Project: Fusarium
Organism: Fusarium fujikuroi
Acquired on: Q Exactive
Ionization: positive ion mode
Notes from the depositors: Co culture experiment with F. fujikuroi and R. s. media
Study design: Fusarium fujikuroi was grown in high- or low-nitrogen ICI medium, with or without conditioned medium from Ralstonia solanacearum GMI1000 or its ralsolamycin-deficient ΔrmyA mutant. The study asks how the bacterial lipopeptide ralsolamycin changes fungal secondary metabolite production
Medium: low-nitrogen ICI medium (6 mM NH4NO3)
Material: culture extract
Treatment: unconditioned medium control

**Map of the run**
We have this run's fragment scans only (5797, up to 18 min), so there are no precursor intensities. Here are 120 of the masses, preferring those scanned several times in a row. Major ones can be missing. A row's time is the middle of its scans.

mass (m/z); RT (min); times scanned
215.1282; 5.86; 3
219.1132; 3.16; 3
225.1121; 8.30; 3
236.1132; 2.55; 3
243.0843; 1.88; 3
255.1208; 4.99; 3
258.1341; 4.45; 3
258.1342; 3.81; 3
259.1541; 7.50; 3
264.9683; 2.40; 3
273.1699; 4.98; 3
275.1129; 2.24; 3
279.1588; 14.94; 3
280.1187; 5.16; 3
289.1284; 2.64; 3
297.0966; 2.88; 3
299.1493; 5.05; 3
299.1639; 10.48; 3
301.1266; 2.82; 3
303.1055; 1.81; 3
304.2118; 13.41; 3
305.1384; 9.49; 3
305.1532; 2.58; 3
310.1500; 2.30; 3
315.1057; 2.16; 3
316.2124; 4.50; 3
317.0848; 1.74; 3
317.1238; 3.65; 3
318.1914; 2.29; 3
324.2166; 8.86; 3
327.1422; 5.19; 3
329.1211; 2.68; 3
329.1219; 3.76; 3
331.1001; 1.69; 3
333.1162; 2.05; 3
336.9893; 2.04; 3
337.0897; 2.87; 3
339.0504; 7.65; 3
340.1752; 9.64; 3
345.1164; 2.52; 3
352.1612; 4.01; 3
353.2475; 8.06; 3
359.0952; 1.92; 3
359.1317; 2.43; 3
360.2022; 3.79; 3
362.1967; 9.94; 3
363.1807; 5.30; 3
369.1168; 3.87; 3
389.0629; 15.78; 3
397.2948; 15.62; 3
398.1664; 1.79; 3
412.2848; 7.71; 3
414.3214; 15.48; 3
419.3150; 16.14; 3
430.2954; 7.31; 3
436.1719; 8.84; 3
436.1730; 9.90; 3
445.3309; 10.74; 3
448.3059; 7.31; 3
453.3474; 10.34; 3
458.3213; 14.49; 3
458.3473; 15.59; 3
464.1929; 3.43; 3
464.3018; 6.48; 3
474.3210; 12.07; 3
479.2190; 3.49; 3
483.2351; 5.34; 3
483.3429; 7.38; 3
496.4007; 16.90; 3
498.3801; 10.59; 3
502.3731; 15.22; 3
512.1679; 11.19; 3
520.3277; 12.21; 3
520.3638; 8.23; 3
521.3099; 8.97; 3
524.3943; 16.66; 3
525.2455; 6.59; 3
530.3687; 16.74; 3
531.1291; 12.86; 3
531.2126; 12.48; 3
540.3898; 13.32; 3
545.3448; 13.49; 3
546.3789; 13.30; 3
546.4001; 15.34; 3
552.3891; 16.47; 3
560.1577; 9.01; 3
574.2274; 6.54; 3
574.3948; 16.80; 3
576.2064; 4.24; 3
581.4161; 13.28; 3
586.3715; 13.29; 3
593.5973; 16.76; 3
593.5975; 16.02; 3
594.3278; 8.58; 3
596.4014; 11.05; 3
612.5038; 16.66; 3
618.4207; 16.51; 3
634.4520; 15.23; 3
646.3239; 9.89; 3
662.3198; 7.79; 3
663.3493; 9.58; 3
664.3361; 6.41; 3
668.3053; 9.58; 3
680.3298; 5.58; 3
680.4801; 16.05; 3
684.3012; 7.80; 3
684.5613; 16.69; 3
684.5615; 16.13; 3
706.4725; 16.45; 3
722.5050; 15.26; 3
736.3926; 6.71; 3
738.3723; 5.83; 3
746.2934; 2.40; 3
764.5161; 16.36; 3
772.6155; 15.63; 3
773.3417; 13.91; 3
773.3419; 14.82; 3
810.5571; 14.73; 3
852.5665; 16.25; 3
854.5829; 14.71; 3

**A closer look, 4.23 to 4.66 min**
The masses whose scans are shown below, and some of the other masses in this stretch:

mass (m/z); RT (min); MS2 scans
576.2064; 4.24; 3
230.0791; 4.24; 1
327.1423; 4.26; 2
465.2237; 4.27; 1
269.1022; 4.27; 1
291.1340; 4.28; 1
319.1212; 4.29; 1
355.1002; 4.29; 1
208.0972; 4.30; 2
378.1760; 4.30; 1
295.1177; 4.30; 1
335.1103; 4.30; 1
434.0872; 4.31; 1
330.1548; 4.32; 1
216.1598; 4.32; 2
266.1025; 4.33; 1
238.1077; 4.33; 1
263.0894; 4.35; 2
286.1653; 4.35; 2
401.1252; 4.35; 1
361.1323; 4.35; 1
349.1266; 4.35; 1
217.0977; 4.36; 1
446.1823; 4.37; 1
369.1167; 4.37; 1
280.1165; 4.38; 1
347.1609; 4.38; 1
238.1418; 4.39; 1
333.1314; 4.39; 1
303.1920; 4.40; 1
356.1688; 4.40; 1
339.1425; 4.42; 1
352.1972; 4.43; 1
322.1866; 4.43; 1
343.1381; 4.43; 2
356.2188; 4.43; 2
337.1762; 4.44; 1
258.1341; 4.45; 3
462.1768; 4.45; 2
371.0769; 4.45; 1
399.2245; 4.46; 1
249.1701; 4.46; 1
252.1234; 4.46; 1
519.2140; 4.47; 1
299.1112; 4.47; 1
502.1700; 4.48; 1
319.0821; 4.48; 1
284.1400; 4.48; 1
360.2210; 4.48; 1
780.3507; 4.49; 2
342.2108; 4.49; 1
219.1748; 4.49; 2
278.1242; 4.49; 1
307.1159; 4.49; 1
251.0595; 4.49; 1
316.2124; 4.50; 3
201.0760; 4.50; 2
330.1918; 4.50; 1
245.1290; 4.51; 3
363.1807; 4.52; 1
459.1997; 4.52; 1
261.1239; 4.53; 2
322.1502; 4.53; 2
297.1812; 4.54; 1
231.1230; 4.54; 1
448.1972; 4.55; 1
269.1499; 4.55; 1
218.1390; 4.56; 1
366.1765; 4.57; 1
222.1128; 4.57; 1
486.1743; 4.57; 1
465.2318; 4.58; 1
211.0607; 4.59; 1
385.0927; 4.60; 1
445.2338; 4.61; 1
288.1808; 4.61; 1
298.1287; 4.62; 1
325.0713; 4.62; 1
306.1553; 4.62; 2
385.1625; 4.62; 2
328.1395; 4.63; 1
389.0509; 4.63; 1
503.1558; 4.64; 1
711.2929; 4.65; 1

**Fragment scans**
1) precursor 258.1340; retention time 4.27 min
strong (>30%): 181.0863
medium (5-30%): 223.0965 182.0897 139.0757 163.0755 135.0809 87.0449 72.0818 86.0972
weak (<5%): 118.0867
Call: Peaks explained: 223.0965 C12H15O4+, 181.0863 C10H13O3+. Likely formula C12H16O5 ([M+NH4]+, ion C12H20NO5+). (p = 0.95)

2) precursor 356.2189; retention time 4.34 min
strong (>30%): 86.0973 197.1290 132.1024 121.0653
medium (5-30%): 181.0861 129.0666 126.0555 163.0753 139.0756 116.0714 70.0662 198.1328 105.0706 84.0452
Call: Assigned ions: 197.1290 C10H17N2O2+, 132.1024 C6H14NO2+, 86.0973 C5H12N+. Composition C17H30N3O5+; not identified further. (p = 1.00)

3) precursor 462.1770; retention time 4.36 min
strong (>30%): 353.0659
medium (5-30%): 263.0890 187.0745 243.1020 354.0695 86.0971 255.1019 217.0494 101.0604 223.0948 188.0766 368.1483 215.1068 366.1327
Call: Small ions: 101.0604 C5H9O2+, 86.0971 C5H12N+. Often a marker: 86.0971 (leucine or isoleucine immonium); isomers are possible.

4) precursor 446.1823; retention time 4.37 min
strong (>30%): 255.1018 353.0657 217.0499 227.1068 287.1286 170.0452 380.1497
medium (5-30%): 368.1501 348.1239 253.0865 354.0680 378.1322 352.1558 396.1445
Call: Reads as calcium adduct ion (CaC17H32N3O8+). (p = 0.58)

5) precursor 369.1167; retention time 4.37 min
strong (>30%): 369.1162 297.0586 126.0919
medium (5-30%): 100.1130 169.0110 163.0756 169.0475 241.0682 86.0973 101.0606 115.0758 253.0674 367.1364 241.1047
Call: Small ions: 101.0606 C5H9O2+, 100.1130 C6H14N+, 86.0973 C5H12N+. Often a marker: 86.0973 (leucine or isoleucine immonium); isomers are possible.

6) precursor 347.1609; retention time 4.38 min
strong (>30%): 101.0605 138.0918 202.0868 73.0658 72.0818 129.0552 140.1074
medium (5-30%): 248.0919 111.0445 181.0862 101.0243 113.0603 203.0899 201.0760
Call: Small ions: 113.0603 C6H9O2+, 101.0605 C5H9O2+, 101.0243 C4H5O3+, 73.0658 C4H9O+, 72.0818 C4H10N+. Candidate ion formulas, none certain: C18H23N2O5+ 0.23.

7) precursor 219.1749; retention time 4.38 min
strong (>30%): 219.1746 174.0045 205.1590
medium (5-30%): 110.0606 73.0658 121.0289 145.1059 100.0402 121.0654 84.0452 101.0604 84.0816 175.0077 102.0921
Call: Best ion formula, uncertain: C15H23O+. This scan alone may not settle the call.

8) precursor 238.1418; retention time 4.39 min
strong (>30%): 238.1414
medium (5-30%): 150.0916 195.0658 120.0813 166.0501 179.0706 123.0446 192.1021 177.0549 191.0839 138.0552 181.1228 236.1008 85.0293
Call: Best ion formula, uncertain: C11H21NNaO3+. This ion alone may not settle the call.

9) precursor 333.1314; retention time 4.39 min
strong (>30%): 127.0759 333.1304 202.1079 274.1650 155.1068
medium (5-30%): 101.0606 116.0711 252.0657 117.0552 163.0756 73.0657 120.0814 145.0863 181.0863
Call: Small ions: 120.0814 C8H10N+, 117.0552 C5H9O3+, 116.0711 C5H10NO2+, 101.0606 C5H9O2+, 73.0657 C4H9O+.

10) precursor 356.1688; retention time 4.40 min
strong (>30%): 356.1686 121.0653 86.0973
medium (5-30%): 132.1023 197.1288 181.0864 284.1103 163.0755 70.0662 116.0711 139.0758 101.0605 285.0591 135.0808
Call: Small ions: 116.0711 C5H10NO2+, 101.0605 C5H9O2+, 86.0973 C5H12N+, 70.0662 C4H8N+. Often a marker: 86.0973 (leucine or isoleucine immonium), 70.0662 (proline immonium); isomers are possible.

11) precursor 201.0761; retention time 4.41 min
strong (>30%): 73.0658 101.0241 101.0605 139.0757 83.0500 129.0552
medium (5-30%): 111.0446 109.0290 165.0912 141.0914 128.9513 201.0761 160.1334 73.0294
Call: Assigned product ions: 101.0241 C4H5O3+, 73.0658 C4H9O+. Best ion formula, uncertain: C9H13O5+. (p = 0.82)

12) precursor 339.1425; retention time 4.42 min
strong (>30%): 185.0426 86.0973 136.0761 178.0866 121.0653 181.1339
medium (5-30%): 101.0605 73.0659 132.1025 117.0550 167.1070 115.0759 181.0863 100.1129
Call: Small ions: 132.1025 C6H14NO2+, 117.0550 C5H9O3+, 101.0605 C5H9O2+, 86.0973 C5H12N+, 73.0659 C4H9O+. Often a marker: 86.0973 (leucine or isoleucine immonium); isomers are possible.

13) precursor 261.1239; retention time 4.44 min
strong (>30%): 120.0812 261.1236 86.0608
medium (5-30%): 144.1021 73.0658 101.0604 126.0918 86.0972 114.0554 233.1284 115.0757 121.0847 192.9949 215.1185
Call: Peaks explained: 120.0812 C8H10N+, 86.0608 C4H8NO+. Likely formula C14H16N2O3 ([M+H]+, ion C14H17N2O3+). (p = 0.96). Likely class: Carboxylic acids and derivatives.
Chance of each structure for C14H16N2O3 [M+H]+:
13% cyclo(Phe-4-Hyp), O=C1C(Cc2ccccc2)N=C(O)C2CC(O)CN12
13% cyclo(-L-Phe-D-6-Hyp), O=C1C(Cc2ccccc2)N=C(O)C2(O)CCCN12
74% not listed

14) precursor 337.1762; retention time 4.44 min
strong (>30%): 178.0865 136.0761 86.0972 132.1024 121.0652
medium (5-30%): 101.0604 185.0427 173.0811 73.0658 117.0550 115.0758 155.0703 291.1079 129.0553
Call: Small ions: 129.0553 C6H9O3+, 117.0550 C5H9O3+, 101.0604 C5H9O2+, 86.0972 C5H12N+, 73.0658 C4H9O+. Often a marker: 86.0972 (leucine or isoleucine immonium); isomers are possible. Candidate ion formulas, none certain: C17H25N2O5+ 0.22.

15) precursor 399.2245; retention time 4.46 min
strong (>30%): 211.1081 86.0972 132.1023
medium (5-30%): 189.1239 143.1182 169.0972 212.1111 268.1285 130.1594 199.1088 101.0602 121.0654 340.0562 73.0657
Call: Small ions: 130.1594 C8H20N+, 121.0654 C8H9O+, 101.0602 C5H9O2+, 86.0972 C5H12N+, 73.0657 C4H9O+. Often a marker: 86.0972 (leucine or isoleucine immonium); isomers are possible. Candidate ion formulas, none certain: C18H31N4O6+ 0.11.

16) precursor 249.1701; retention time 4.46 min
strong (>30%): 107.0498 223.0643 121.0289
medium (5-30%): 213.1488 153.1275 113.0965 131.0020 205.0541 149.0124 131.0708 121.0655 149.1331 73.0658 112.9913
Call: Neutral losses: 2 H2O to 213.1488. Small ions: 73.0658 C4H9O+.

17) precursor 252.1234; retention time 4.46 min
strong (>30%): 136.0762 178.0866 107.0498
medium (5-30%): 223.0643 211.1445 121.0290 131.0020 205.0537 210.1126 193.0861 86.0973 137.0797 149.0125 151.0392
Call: Small ions: 107.0498 C7H7O+, 86.0973 C5H12N+. Candidate ion formulas, none certain: C13H18NO4+ 0.40. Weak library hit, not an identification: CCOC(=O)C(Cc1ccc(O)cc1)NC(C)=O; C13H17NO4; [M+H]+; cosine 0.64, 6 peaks.

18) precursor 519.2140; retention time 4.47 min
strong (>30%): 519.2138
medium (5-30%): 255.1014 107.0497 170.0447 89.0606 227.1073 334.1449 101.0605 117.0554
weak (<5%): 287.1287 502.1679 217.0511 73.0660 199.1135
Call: Assigned ions: 255.1014 C16H15O3+, 107.0497 C7H7O+. Best ion formula, uncertain: C29H31N2O7+. (p = 0.58).
Chance of each structure for C29H30N2O7 [M+H]+:
37% Cc1oc2c(C)c3oc(=O)c(CC(=O)NC(C)C(=O)NC(Cc4ccccc4)C(=O)O)c(C)c3cc2c1C
63% not listed

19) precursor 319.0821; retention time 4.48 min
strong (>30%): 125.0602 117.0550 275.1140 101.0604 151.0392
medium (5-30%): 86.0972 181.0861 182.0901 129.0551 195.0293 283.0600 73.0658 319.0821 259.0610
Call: Neutral losses: C2H4O2 to 259.0610. Small ions: 117.0550 C5H9O3+, 101.0604 C5H9O2+, 86.0972 C5H12N+, 73.0658 C4H9O+. Often a marker: 86.0972 (leucine or isoleucine immonium); isomers are possible.

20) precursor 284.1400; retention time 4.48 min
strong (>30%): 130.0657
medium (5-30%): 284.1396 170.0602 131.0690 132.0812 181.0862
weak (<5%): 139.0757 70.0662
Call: Characteristic ions: 130.0657 indolylmethyl (quinolinium). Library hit: cyclo(L-Trp-L-Pro); C16H17N3O2; [M+H]+; O=C1NC(Cc2c[nH]c3ccccc23)C(=O)N2CCCC12. (Organic acids and derivatives > Carboxylic acids and derivatives)

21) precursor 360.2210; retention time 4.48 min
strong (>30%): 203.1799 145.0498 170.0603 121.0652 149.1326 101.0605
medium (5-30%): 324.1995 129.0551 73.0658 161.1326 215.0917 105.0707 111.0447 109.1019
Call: Fragments: 324.1995 C18H30NO2S+, 203.1799 C15H23+, 149.1326 C11H17+, 145.0498 C6H9O4+, 121.0652 C8H9O+, 101.0605 C5H9O2+. Likely formula C18H33NO4S ([M+H]+, ion C18H34NO4S+). (p = 0.79)

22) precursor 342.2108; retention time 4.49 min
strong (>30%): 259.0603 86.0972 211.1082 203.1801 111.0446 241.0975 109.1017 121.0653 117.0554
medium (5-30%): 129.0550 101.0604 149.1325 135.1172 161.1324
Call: Elutes with scan 21, and the two masses fit one molecule, C18H33NO4S, as [M+H]+ there and [M+H-H2O]+ here. That would make the ion C18H32NO3S+.

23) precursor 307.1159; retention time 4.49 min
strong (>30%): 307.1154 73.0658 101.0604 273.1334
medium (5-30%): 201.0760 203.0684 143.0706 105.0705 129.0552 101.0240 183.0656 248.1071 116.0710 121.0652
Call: Small ions: 116.0710 C5H10NO2+, 105.0705 C8H9+, 101.0604 C5H9O2+, 101.0240 C4H5O3+, 73.0658 C4H9O+.

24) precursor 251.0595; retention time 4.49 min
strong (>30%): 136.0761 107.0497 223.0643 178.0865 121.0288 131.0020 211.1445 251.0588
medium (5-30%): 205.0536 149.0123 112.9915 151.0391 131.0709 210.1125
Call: Neutral losses: CO to 223.0643. Candidate ion formulas, none certain: C10H11N4O2S+ 0.75; C12H12ClN2O2+ 0.25. The first would be C10H10N4O2S as [M+H]+. Assuming C10H11N4O2S+: fragment formulas: 223.0643 C9H11N4OS+, 136.0761 C8H10NO+, 107.0497 C7H7O+.

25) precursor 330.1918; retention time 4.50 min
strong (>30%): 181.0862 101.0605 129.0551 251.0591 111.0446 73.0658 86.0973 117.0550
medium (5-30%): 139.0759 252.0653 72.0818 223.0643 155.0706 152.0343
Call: Small ions: 117.0550 C5H9O3+, 111.0446 C6H7O2+, 101.0605 C5H9O2+, 86.0973 C5H12N+, 73.0658 C4H9O+. Often a marker: 86.0973 (leucine or isoleucine immonium); isomers are possible. Candidate ion formulas, none certain: C16H28NO6+ 0.36.

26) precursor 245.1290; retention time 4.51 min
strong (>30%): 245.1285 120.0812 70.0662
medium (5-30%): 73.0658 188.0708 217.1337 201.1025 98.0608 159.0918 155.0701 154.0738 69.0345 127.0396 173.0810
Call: Fragments: 188.0708 C11H10NO2+, 120.0812 C8H10N+, 73.0658 C4H9O+, 70.0662 C4H8N+. Likely formula C14H16N2O2 ([M+H]+, ion C14H17N2O2+). (p = 0.94).
Chance of each structure for C14H16N2O2 [M+H]+:
24% cyclo(L-Phe-D-Pro), O=C1NC(Cc2ccccc2)C(=O)N2CCCC12
76% not listed

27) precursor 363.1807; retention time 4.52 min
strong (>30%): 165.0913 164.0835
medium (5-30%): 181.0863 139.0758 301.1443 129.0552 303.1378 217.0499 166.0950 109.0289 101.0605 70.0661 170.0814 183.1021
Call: Small ions: 101.0605 C5H9O2+, 70.0661 C4H8N+.

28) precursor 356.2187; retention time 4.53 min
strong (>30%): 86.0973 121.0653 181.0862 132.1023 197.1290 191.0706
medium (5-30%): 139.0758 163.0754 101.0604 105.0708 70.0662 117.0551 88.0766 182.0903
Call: Best ion formula, uncertain: C17H30N3O5+. This scan alone may not settle the call. (p = 0.78)

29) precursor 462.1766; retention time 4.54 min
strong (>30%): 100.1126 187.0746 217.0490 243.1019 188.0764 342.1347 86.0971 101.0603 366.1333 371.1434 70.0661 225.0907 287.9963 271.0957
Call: Small ions: 101.0603 C5H9O2+, 100.1126 C6H14N+, 86.0971 C5H12N+, 70.0661 C4H8N+. Often a marker: 86.0971 (leucine or isoleucine immonium), 70.0661 (proline immonium); isomers are possible.

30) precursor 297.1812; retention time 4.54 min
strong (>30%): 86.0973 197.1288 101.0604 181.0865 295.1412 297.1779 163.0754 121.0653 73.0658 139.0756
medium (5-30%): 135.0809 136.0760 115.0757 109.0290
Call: Candidate ion formulas, none certain: C15H25N2O4+ 0.51. The first would be C15H24N2O4 as [M+H]+. Assuming C15H25N2O4+: peaks explained: 197.1288 C10H17N2O2+, 181.0865 C10H13O3+, 101.0604 C5H9O2+, 86.0973 C5H12N+.

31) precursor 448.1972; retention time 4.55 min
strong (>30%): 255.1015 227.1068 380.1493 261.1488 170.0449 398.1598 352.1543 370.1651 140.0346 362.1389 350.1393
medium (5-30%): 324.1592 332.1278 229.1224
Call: Peaks explained: 255.1015 C16H15O3+, 227.1068 C15H15O2+. Likely formula C23H29NO8 ([M+H]+, ion C23H30NO8+). (p = 0.98)

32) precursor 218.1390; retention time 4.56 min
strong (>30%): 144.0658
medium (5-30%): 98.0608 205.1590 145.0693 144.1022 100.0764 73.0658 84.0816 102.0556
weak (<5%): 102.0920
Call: Assigned product ions: 144.1022 C7H14NO2+, 144.0658 C6H10NO3+, 98.0608 C5H8NO+. Composition C10H20NO4+; not identified further. (p = 0.98) Likely class: Carboxylic acids and derivatives.

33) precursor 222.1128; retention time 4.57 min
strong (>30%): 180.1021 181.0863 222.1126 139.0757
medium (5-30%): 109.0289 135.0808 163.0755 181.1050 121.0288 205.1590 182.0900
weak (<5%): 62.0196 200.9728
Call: Peaks explained: 181.0863 C10H13O3+, 180.1021 C10H14NO2+. Composition C12H16NO3+; not identified further. (p = 0.97)

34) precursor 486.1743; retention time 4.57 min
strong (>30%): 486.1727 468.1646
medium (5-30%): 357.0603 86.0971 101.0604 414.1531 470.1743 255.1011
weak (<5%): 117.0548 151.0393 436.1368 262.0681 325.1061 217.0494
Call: Neutral losses: H2O to 468.1646. Candidate ion formulas, none certain: C18H33NO12P+ 0.63; C23H29NNaO9+ 0.25. The first would be C18H32NO12P as [M+H]+. Assuming C18H33NO12P+: fragments: 468.1646 C18H31NO11P+, 357.0603 C11H18O11P+, 86.0971 C5H12N+.

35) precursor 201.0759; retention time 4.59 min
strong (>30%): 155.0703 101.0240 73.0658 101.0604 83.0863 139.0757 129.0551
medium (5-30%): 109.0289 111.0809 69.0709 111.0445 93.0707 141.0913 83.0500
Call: Fragment formulas: 155.0703 C8H11O3+, 101.0604 C5H9O2+, 101.0240 C4H5O3+, 73.0658 C4H9O+. Best ion formula, uncertain: C9H13O5+. (p = 0.82)

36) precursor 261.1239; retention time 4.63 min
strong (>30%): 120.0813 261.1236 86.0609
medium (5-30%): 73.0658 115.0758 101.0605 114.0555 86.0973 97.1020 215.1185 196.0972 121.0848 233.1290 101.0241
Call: Assigned ions: 120.0813 C8H10N+, 115.0758 C6H11O2+, 86.0609 C4H8NO+, 73.0658 C4H9O+. Likely formula C14H16N2O3 ([M+H]+, ion C14H17N2O3+). (p = 0.97). Likely class: Carboxylic acids and derivatives.
Chance of each structure for C14H16N2O3 [M+H]+:
13% cyclo(Phe-4-Hyp), O=C1C(Cc2ccccc2)N=C(O)C2CC(O)CN12
13% cyclo(-L-Phe-D-6-Hyp), O=C1C(Cc2ccccc2)N=C(O)C2(O)CCCN12
74% not listed

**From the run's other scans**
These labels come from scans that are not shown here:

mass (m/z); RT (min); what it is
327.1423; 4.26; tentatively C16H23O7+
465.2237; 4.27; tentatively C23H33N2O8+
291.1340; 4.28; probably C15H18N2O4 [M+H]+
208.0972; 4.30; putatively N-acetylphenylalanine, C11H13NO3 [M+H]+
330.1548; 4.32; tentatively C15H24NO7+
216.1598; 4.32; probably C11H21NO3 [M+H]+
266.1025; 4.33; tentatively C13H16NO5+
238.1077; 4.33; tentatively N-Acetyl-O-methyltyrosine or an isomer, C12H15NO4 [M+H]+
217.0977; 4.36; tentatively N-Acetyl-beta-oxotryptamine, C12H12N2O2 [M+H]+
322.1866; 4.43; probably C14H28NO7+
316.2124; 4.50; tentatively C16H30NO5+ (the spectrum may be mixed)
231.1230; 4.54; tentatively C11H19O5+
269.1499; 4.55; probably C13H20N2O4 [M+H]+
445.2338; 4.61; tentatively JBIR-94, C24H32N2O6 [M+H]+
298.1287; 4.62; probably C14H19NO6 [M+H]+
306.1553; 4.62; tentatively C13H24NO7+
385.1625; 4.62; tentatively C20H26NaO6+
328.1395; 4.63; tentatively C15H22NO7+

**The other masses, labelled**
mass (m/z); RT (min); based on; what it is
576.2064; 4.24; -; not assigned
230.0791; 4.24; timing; probably [M+Na]+ of the molecule that gives 208.0972 (putatively N-acetylphenylalanine)
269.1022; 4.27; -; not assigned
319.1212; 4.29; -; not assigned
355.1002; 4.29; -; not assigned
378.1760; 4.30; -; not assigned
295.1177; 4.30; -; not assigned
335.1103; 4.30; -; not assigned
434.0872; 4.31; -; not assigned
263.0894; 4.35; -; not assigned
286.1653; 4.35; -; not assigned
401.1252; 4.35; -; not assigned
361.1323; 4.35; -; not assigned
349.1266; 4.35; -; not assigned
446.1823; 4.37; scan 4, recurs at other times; probably a calcium adduct ion (perhaps background, or a peak's tail)
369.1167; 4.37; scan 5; not assigned
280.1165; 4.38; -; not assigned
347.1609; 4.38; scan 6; not assigned
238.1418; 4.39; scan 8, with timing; probably [M+Na]+ of the molecule that gives 216.1598 (C11H21NO3)
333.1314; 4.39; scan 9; not assigned
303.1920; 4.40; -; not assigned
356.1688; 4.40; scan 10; not assigned
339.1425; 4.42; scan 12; not assigned
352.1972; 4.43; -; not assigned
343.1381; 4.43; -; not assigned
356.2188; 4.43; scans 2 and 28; C17H30N3O5+
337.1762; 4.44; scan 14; not assigned
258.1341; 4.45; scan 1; probably C12H16O5 [M+NH4]+
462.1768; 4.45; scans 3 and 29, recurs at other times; not assigned (perhaps background, or a peak's tail)
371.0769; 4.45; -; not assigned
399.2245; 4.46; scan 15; not assigned
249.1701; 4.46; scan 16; not assigned
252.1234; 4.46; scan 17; not assigned
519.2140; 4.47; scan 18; tentatively C29H31N2O7+
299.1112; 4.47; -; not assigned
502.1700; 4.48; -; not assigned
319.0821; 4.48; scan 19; not assigned
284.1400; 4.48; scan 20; putatively cyclo(L-Trp-L-Pro), C16H17N3O2 [M+H]+
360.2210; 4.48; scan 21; probably C18H33NO4S [M+H]+
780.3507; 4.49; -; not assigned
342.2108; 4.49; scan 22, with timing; probably [M+H-H2O]+ of the molecule that gives 360.2210 (C18H33NO4S)
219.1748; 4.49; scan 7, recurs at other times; tentatively C15H23O+ (perhaps background, or a peak's tail)
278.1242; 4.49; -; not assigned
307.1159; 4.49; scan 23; not assigned
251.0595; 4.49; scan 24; not assigned
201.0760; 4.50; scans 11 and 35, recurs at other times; tentatively C9H13O5+ (perhaps background, or a peak's tail)
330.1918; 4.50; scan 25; not assigned
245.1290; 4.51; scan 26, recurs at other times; probably C14H16N2O2 [M+H]+ (perhaps background, or a peak's tail)
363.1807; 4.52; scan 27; not assigned
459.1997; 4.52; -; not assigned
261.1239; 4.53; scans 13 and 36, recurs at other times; probably C14H16N2O3 [M+H]+ (perhaps background, or a peak's tail)
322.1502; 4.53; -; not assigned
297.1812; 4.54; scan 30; not assigned
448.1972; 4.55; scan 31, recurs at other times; probably C23H29NO8 [M+H]+ (perhaps background, or a peak's tail)
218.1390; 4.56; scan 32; C10H20NO4+
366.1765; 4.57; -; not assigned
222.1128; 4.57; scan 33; C12H16NO3+
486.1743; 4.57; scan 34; not assigned
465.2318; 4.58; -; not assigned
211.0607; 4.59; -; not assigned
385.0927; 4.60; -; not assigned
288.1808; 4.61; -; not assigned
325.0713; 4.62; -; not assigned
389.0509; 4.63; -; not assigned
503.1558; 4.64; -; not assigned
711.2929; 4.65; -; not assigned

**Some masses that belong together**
- At 4.30 min, 2 masses probably come from one molecule, putatively N-acetylphenylalanine (C11H13NO3): 208.0972 [M+H]+ and 230.0791 [M+Na]+.
- At 4.32 min, 2 masses probably come from one molecule, C11H21NO3: 216.1598 [M+H]+ and 238.1418 [M+Na]+.
- At 4.48 min, 2 masses probably come from one molecule, C18H33NO4S: 360.2210 [M+H]+ and 342.2108 [M+H-H2O]+.